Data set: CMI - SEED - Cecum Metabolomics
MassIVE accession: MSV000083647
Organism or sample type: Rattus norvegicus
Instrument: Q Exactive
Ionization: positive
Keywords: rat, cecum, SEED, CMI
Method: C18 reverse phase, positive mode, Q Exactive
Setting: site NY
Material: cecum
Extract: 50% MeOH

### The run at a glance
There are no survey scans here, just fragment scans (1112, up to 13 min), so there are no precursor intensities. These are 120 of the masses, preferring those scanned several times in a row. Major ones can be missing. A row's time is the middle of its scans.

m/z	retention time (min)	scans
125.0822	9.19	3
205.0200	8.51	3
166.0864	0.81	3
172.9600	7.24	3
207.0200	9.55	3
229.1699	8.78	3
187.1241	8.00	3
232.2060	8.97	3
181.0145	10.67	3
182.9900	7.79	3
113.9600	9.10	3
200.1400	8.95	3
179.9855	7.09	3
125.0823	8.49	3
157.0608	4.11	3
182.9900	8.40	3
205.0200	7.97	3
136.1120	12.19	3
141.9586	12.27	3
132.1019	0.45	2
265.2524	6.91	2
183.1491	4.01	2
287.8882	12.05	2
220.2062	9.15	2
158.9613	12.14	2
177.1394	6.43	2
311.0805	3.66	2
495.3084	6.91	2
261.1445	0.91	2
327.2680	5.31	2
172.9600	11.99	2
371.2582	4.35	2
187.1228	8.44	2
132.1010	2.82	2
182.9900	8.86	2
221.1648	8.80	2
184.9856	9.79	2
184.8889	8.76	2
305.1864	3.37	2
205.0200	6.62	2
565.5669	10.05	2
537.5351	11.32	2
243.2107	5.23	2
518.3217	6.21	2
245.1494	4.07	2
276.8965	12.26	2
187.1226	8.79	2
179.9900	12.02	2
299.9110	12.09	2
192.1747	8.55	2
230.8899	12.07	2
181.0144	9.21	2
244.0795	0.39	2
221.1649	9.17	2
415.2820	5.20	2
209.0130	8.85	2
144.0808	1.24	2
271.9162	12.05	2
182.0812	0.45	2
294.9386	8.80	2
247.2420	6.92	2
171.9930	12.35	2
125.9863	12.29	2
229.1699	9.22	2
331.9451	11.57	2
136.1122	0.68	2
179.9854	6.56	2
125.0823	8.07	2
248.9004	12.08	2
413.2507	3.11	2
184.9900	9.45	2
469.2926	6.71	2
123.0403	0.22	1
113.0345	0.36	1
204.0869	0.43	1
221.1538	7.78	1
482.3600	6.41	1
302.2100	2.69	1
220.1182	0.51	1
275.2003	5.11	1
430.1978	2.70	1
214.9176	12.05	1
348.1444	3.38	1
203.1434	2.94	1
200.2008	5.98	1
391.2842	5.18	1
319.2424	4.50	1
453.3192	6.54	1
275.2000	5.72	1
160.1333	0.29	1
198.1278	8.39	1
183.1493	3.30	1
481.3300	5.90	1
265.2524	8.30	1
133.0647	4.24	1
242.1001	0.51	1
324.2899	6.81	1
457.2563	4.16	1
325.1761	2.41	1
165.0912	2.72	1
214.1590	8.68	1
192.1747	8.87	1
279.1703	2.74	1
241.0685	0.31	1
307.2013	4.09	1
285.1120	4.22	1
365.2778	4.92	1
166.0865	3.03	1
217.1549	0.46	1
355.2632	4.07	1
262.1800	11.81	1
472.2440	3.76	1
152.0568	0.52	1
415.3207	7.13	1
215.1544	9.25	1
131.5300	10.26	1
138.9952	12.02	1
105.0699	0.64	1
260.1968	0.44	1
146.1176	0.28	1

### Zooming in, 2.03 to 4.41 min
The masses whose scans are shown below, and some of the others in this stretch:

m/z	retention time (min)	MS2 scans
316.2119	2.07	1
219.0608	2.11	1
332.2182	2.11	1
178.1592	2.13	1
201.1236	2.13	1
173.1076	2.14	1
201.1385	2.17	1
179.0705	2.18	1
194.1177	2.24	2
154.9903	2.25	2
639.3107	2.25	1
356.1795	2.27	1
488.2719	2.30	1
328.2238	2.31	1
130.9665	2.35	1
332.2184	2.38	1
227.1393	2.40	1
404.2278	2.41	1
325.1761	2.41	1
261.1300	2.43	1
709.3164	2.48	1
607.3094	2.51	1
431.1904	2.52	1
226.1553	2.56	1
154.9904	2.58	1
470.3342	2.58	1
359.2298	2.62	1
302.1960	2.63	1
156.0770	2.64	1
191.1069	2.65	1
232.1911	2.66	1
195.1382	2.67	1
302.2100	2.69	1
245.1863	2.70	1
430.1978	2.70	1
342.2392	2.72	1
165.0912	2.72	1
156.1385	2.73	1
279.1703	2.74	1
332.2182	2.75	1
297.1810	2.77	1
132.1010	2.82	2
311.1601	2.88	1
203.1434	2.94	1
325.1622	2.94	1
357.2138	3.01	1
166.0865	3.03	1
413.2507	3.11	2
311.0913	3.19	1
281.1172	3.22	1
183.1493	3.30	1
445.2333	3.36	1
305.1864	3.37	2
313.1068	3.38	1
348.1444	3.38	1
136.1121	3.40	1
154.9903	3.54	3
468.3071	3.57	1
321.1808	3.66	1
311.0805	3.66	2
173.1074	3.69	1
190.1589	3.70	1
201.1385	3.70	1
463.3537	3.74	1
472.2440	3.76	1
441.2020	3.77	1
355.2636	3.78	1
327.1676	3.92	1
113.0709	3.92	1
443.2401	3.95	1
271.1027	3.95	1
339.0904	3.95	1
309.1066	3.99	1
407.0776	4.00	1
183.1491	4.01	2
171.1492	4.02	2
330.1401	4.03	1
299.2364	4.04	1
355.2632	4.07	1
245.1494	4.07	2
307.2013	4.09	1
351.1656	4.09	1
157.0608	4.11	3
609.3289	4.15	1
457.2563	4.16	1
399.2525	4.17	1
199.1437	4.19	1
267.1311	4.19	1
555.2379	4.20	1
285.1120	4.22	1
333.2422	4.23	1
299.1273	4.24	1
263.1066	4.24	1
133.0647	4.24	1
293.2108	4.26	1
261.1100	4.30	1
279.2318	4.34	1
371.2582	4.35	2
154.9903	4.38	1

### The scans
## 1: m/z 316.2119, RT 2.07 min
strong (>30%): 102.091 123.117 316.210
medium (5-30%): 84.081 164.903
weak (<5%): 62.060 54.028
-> Ion C16H30NO5+, likely [M+H]+ of C16H29NO5; structure open. Likely class: Fatty Acyls.
Peaks:
  62.060 = C2H8NO+
  84.081 = C5H10N+
  102.091 = C5H12NO+
  123.117 = C9H15+
  316.210 = C16H30NO5+ (precursor)
Chance of each structure for C16H29NO5 [M+H]+:
  COC(=O)CCC(=O)OCCN1C(C)(C)CC(O)CC1(C)C, p=0.11
  CC1(C)CC(OC(=O)CCCC(=O)O)CC(C)(C)N1CCO (in silico), p=0.03
  COC(=O)CCC(=O)OC1CC(C)(C)N(CCO)C(C)(C)C1 (in silico), p=0.03
  other, p=0.83

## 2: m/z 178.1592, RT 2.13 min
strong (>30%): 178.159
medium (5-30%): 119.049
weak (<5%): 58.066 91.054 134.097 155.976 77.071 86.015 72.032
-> Best ion formula, uncertain: C12H20N+.

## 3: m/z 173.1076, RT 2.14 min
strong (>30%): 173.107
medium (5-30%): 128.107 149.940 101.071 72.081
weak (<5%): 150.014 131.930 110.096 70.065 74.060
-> Reads as inorganic or metal-containing ion. A better scan would help confirm this.

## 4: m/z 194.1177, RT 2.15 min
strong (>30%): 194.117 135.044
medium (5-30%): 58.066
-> Tentatively (4-carboxyphenyl)methyl-trimethylazanium, C[N+](C)(C)Cc1ccc(C(=O)O)cc1 (C11H16NO2, [M]+).
Peaks:
  58.066 = C3H8N+
  135.044 = C8H7O2+
  194.117 = C11H16NO2+ (precursor)
Chance of each structure for C11H16NO2 [M]+:
  (4-carboxyphenyl)methyl-trimethylazanium, C[N+](C)(C)Cc1ccc(C(=O)O)cc1, p=0.58
  (3-carboxyphenyl)methyl-trimethylazanium, C[N+](C)(C)Cc1cccc(C(=O)O)c1, p=0.06
  other, p=0.36

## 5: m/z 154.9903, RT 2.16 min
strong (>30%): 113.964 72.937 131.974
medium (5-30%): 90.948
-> Reads as inorganic or metal-containing ion.

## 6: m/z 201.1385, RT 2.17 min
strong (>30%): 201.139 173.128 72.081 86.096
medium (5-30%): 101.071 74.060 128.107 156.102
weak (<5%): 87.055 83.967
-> The ion is C13H17N2+. A better scan would help confirm this.

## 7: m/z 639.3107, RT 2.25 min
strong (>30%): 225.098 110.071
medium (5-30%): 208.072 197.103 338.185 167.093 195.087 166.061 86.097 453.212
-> Best ion formula, uncertain: C27H43N8O10+.
Peaks:
  86.097 = C5H12N+
  110.071 = C5H8N3+
  166.061 = C7H8N3O2+
  167.093 = C7H11N4O+
  197.103 = C8H13N4O2+
  208.072 = C9H10N3O3+
  225.098 = C9H13N4O3+

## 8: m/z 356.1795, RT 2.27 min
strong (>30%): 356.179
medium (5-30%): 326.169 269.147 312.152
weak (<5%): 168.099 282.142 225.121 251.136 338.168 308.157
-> Ion C14H27N3NaO6+, likely [M+Na]+ of C14H27N3O6; structure open.
Peaks:
  168.099 = C7H15NNaO2+
  225.121 = C9H18N2NaO3+
  269.147 = C11H22N2NaO4+
  282.142 = C11H21N3NaO4+
  308.157 = C13H23N3NaO4+
  312.152 = C12H23N3NaO5+
  326.169 = C13H25N3NaO5+
  338.168 = C14H25N3NaO5+
  356.179 = C14H27N3NaO6+ (precursor)

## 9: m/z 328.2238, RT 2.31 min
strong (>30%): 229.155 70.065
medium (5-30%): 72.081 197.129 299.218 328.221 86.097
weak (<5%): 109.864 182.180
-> Tentatively Diprotin B, CC(C)CC(NC(=O)C1CCCN1C(=O)C(N)C(C)C)C(=O)O or a related isomer (C16H29N3O4, [M+H]+). Likely class: Carboxylic acids and derivatives.
Peaks:
  70.065 = C4H8N+
  72.081 = C4H10N+
  86.097 = C5H12N+
  197.129 = C10H17N2O2+
  229.155 = C11H21N2O3+
  328.221 = C16H30N3O4+ (precursor)
Chance of each structure for C16H29N3O4 [M+H]+:
  Diprotin B, CC(C)CC(NC(=O)C1CCCN1C(=O)C(N)C(C)C)C(=O)O, p=0.30
  CCC(C)C(NC(=O)C1CCCN1C(=O)C(N)C(C)C)C(=O)O, p=0.11
  other, p=0.59

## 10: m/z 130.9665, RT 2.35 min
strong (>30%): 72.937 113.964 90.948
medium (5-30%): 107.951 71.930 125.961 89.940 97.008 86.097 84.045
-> Reads as inorganic or metal-containing ion.

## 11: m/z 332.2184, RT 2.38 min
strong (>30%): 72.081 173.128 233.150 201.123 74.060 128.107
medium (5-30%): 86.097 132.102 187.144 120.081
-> Ion C15H30N3O5+, likely [M+H]+ of C15H29N3O5; structure open. Likely class: Polypeptides.
Peaks:
  72.081 = C4H10N+
  74.060 = C3H8NO+
  86.097 = C5H12N+
  120.081 = C8H10N+
  128.107 = C7H14NO+
  132.102 = C6H14NO2+
  173.128 = C8H17N2O2+
  187.144 = C9H19N2O2+
  201.123 = C9H17N2O3+
  233.150 = C10H21N2O4+
Chance of each structure for C15H29N3O5 [M+H]+:
  Val-Thr-Leu, CC(C)CC(NC(=O)C(NC(=O)C(N)C(C)C)C(C)O)C(=O)O, p=0.16
  Val-Thr-Ile, CCC(C)C(NC(=O)C(NC(=O)C(N)C(C)C)C(C)O)C(=O)O, p=0.06
  other, p=0.78

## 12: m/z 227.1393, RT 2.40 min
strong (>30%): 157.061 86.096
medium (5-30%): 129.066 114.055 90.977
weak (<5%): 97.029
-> [M+H]+ of C11H18N2O3, probably pentobarbital, CCCC(C)C1(CC)C(=O)NC(=O)NC1=O.
Peaks:
  86.096 = C5H12N+
  97.029 = C5H5O2+
  114.055 = C5H8NO2+
  129.066 = C5H9N2O2+
  157.061 = C6H9N2O3+ (*C1(CC)C(=O)NC(=O)NC1=O)
Chance of each structure for C11H18N2O3 [M+H]+:
  pentobarbital, CCCC(C)C1(CC)C(=O)NC(=O)NC1=O, p=0.76
  5-ethyl-5-pentan-3-yl-1,3-diazinane-2,4,6-trione, CCC(CC)C1(CC)C(=O)NC(=O)NC1=O, p=0.05
  other, p=0.19

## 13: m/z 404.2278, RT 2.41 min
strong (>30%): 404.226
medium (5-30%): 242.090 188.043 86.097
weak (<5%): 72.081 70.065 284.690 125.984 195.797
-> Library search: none. No formula scored well. Low-mass fragments fit 86.097 C5H12N+, 72.081 C4H10N+, 70.065 C4H8N+. Commonly read as 86.097 (leucine or isoleucine immonium), 70.065 (proline immonium), though other structures fit.

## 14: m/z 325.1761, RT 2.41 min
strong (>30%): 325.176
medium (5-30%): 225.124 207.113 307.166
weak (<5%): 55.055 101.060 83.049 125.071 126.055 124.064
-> Best ion formula, uncertain: C16H25N2O5+. A better scan would help confirm this.
Peaks:
  55.055 = C4H7+
  83.049 = C5H7O+
  101.060 = C5H9O2+
  125.071 = C6H9N2O+
  126.055 = C6H8NO2+
  207.113 = C11H15N2O2+
  225.124 = C11H17N2O3+
  307.166 = C16H23N2O4+
  325.176 = C16H25N2O5+ (precursor)

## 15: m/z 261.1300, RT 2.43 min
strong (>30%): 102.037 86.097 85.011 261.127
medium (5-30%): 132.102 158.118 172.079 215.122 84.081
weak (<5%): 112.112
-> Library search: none. No formula scored well.

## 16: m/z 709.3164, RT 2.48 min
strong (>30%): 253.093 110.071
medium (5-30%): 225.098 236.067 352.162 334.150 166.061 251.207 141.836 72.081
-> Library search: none. No formula scored well. Low-mass fragments fit 110.071 C5H8N3+, 72.081 C4H10N+. Commonly read as 110.071 (histidine immonium), though other structures fit.

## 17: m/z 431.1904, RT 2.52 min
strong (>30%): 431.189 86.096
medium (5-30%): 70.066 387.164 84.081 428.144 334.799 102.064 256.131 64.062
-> Best ion formula, uncertain: C19H28N4NaO6+. This ion alone may not settle the call.
Peaks:
  70.066 = C4H8N+
  84.081 = C5H10N+
  86.096 = C5H12N+
  256.131 = C14H19NNaO2+
  387.164 = C17H24N4NaO5+
  431.189 = C19H28N4NaO6+ (precursor)

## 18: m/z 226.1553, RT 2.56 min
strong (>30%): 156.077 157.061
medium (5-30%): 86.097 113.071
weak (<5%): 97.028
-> Best ion formula, uncertain: C11H20N3O2+. This ion alone may not settle the call.
Peaks:
  86.097 = C5H12N+
  97.028 = C5H5O2+
  113.071 = C5H9N2O+
  156.077 = C6H10N3O2+

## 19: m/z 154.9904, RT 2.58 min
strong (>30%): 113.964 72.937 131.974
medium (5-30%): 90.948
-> Reads as inorganic or metal-containing ion.

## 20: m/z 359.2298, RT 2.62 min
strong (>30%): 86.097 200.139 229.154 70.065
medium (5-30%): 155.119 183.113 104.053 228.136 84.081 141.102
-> Tentatively Asn-Ile-Leu, CCC(C)C(NC(=O)C(N)CC(N)=O)C(=O)NC(CC(C)C)C(=O)O or a related isomer (C16H30N4O5, [M+H]+). Likely class: Polypeptides.
Peaks:
  70.065 = C4H8N+
  84.081 = C5H10N+
  86.097 = C5H12N+
  141.102 = C7H13N2O+
  155.119 = C8H15N2O+
  183.113 = C9H15N2O2+
  200.139 = C9H18N3O2+
  229.154 = C11H21N2O3+

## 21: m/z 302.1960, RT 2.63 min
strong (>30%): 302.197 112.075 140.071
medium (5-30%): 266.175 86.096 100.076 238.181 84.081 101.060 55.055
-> Ion C15H28NO5+, likely [M+H]+ of C15H27NO5; structure open.
Peaks:
  55.055 = C4H7+
  84.081 = C5H10N+
  86.096 = C5H12N+
  100.076 = C5H10NO+
  101.060 = C5H9O2+
  112.075 = C6H10NO+
  140.071 = C7H10NO2+
  266.175 = C15H24NO3+
  302.197 = C15H28NO5+ (precursor)

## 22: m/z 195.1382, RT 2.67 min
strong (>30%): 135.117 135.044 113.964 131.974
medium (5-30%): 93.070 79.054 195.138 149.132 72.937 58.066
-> Ion C12H19O2+, likely [M+H]+ of C12H18O2; structure open.

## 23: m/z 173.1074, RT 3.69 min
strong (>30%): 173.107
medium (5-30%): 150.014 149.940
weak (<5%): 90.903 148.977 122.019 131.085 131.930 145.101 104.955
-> Reads as inorganic or metal-containing ion. A better scan would help confirm this.

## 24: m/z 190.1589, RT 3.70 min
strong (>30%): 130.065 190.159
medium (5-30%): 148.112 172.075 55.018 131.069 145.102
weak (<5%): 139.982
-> The ion is C13H20N+. A better scan would help confirm this.

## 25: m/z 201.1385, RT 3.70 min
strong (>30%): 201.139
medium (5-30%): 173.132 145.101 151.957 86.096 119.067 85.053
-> Ion C13H17N2+, likely [M+H]+ of C13H16N2; structure open.

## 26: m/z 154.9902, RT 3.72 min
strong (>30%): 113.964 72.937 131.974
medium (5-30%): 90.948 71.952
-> Reads as inorganic or metal-containing ion.

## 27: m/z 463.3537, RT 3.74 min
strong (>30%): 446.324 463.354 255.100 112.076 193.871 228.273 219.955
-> The ion is C27H47N2O4+. A better scan would help confirm this.

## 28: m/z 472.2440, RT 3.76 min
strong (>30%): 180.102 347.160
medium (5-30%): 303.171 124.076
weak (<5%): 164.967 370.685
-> Best ion formula, uncertain: C25H34N3O6+. This ion alone may not settle the call.
Peaks:
  124.076 = C7H10NO+
  180.102 = C10H14NO2+
  303.171 = C17H23N2O3+
  347.160 = C18H23N2O5+

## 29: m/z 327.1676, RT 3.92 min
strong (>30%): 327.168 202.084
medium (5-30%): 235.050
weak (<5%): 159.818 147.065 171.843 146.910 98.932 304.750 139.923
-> Ion C17H24N2NaO3+, likely [M+Na]+ of C17H24N2O3; structure open. A better scan would help confirm this.
Peaks:
  202.084 = C10H13NNaO2+
  327.168 = C17H24N2NaO3+ (precursor)

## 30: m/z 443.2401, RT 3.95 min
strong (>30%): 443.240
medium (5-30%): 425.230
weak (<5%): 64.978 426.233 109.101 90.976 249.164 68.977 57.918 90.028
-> Best ion formula, uncertain: C24H36NaO6+. A better scan would help confirm this.
Peaks:
  109.101 = C8H13+
  425.230 = C24H34NaO5+
  443.240 = C24H36NaO6+ (precursor)

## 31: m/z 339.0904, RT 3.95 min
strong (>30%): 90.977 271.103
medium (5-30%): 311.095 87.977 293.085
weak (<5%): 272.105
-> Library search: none. No formula scored well. Neutral losses: CO to 311.095, CH2O2 to 293.085.

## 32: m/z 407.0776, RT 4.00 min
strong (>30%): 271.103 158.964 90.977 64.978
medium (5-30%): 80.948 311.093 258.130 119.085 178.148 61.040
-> Reads as inorganic or metal-containing ion.

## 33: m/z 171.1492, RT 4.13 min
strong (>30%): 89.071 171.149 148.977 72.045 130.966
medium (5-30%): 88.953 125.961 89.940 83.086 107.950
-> Tentatively 3-Cyclohexyl-1,1-dimethylurea, CN(C)C(=O)NC1CCCCC1 (C9H18N2O, [M+H]+).

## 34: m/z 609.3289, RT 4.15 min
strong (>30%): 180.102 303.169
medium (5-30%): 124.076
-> Best ion formula, uncertain: C33H45N4O7+. Likely class: Tetrapyrroles and derivatives.
Peaks:
  124.076 = C7H10NO+
  180.102 = C10H14NO2+

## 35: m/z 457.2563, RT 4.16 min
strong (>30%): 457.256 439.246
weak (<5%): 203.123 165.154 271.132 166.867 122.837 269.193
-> Best ion formula, uncertain: C25H38NaO6+.
Peaks:
  271.132 = C17H19O3+
  439.246 = C25H36NaO5+
  457.256 = C25H38NaO6+ (precursor)

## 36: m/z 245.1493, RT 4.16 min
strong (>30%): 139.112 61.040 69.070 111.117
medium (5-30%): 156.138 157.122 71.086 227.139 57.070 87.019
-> Tentatively 2-(carbamoylcarbamoyl)-2-ethyl-3-methylhexanoic acid, CCCC(C)C(CC)(C(=O)O)C(=O)NC(N)=O (C11H20N2O4, [M+H]+). Likely class: Carboxylic acids and derivatives.
Peaks:
  57.070 = C4H9+
  69.070 = C5H9+
  71.086 = C5H11+
  87.019 = C2H3N2O2+
  111.117 = C8H15+
  139.112 = C9H15O+
  156.138 = C9H18NO+
  157.122 = C9H17O2+
  227.139 = C11H19N2O3+
Chance of each structure for C11H20N2O4 [M+H]+:
  2-(carbamoylcarbamoyl)-2-ethyl-3-methylhexanoic acid, CCCC(C)C(CC)(C(=O)O)C(=O)NC(N)=O, p=0.67
  other, p=0.33

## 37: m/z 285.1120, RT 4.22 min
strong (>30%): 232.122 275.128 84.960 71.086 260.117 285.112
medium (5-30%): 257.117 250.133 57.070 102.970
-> Reads as calcium adduct ion (CaC11H21N2O4+).

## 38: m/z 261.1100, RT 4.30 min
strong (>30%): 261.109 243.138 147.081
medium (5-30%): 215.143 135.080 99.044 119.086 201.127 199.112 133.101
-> Ion C13H18NaO4+, likely [M+Na]+ of C13H18O4; structure open. A better scan would help confirm this.
Peaks:
  99.044 = C5H7O2+
  119.086 = C9H11+
  133.101 = C10H13+
  135.080 = C9H11O+
  147.081 = C10H11O+
  261.109 = C13H18NaO4+ (precursor)

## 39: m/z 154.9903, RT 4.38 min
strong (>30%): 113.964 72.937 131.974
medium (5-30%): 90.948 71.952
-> Reads as inorganic or metal-containing ion.

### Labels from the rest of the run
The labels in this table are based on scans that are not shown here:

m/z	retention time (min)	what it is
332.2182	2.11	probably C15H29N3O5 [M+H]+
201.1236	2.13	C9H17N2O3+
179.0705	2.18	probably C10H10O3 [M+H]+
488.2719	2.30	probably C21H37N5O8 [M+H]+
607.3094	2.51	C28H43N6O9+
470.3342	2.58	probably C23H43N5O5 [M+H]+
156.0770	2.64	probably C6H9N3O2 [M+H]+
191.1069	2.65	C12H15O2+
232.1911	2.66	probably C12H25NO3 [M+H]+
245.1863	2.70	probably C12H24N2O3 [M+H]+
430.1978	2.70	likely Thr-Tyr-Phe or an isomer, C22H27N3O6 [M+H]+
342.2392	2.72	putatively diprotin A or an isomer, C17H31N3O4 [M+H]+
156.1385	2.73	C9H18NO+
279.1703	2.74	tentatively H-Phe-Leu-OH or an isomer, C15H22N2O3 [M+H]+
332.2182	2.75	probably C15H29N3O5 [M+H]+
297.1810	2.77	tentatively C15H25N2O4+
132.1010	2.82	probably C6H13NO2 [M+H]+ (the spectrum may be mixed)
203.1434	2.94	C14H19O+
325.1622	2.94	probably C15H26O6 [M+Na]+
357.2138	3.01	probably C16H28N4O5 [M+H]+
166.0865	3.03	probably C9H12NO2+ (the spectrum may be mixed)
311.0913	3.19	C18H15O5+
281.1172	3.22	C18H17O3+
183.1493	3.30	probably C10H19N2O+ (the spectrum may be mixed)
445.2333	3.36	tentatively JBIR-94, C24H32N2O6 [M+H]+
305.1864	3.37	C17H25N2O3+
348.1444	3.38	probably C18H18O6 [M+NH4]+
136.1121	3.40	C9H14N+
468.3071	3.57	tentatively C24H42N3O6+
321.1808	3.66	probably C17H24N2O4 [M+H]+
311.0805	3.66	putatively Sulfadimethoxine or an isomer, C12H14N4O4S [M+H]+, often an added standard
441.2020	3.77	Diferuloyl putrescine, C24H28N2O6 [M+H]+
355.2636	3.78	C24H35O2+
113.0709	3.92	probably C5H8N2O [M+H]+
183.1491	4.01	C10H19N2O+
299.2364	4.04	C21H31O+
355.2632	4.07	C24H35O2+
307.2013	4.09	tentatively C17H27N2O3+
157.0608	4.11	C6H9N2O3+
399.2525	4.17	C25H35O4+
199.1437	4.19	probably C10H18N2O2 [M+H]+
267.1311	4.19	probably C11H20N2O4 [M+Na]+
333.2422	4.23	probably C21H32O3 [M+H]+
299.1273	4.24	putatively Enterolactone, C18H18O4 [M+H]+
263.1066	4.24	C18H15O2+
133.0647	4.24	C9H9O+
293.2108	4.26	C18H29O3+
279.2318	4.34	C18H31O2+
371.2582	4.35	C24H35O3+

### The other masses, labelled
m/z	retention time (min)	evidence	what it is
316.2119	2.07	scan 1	probably C16H29NO5 [M+H]+
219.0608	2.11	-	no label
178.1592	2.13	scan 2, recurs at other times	tentatively C12H20N+ (perhaps background, or a peak's tail)
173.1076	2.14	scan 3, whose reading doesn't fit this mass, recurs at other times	no label (perhaps background, or a peak's tail)
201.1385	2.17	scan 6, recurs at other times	probably C13H17N2+ (perhaps background, or a peak's tail)
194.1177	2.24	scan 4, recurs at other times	tentatively (4-carboxyphenyl)methyl-trimethylazanium, C11H16NO2 [M]+, usually a lab contaminant (perhaps background, or a peak's tail)
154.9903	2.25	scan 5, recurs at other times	probably an inorganic or metal-containing ion (perhaps background, or a peak's tail)
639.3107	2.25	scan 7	tentatively C27H43N8O10+
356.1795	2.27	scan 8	probably C14H27N3O6 [M+Na]+
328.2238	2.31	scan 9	tentatively Diprotin B or an isomer, C16H29N3O4 [M+H]+
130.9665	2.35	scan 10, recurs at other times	probably an inorganic or metal-containing ion (perhaps background, or a peak's tail)
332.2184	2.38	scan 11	probably C15H29N3O5 [M+H]+
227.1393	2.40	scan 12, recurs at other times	likely pentobarbital, C11H18N2O3 [M+H]+ (perhaps background, or a peak's tail)
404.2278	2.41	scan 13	no label
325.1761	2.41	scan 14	tentatively C16H25N2O5+
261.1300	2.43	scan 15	no label
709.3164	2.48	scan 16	no label
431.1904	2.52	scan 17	tentatively C19H28N4NaO6+
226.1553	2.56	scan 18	tentatively C11H20N3O2+
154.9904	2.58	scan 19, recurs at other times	probably an inorganic or metal-containing ion (perhaps background, or a peak's tail)
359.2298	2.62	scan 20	tentatively Asn-Ile-Leu or an isomer, C16H30N4O5 [M+H]+
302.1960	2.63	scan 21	probably C15H27NO5 [M+H]+
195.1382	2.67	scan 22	probably C12H18O2 [M+H]+
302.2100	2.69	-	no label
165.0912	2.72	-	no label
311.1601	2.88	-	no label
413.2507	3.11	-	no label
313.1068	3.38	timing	probably [M+H-H2O]+ of the molecule that gives 348.1444 (C18H18O6)
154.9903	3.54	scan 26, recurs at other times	probably an inorganic or metal-containing ion (perhaps background, or a peak's tail)
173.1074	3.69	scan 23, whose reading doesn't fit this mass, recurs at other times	no label (perhaps background, or a peak's tail)
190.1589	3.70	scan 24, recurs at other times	probably C13H20N+ (perhaps background, or a peak's tail)
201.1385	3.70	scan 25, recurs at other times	probably C13H16N2 [M+H]+ (perhaps background, or a peak's tail)
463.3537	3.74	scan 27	probably C27H47N2O4+
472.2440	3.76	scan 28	tentatively C25H34N3O6+
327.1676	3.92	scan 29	probably C17H24N2O3 [M+Na]+
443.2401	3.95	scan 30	tentatively C24H36NaO6+
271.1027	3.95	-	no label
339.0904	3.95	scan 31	no label
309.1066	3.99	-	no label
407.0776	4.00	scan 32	probably an inorganic or metal-containing ion
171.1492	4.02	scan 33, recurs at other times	tentatively 3-Cyclohexyl-1,1-dimethylurea, C9H18N2O [M+H]+ (perhaps background, or a peak's tail)
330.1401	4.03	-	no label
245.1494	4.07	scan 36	tentatively 2-(carbamoylcarbamoyl)-2-ethyl-3-methylhexanoic acid, C11H20N2O4 [M+H]+
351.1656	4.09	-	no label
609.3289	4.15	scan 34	tentatively C33H45N4O7+
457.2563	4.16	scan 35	tentatively C25H38NaO6+
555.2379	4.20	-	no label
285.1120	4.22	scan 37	probably a calcium adduct ion
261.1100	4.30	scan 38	probably C13H18O4 [M+Na]+
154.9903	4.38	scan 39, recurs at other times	probably an inorganic or metal-containing ion (perhaps background, or a peak's tail)

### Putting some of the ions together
- At 3.38 min, 2 masses probably come from one molecule, C18H18O6: 348.1444 [M+NH4]+ and 313.1068 [M+H-H2O]+.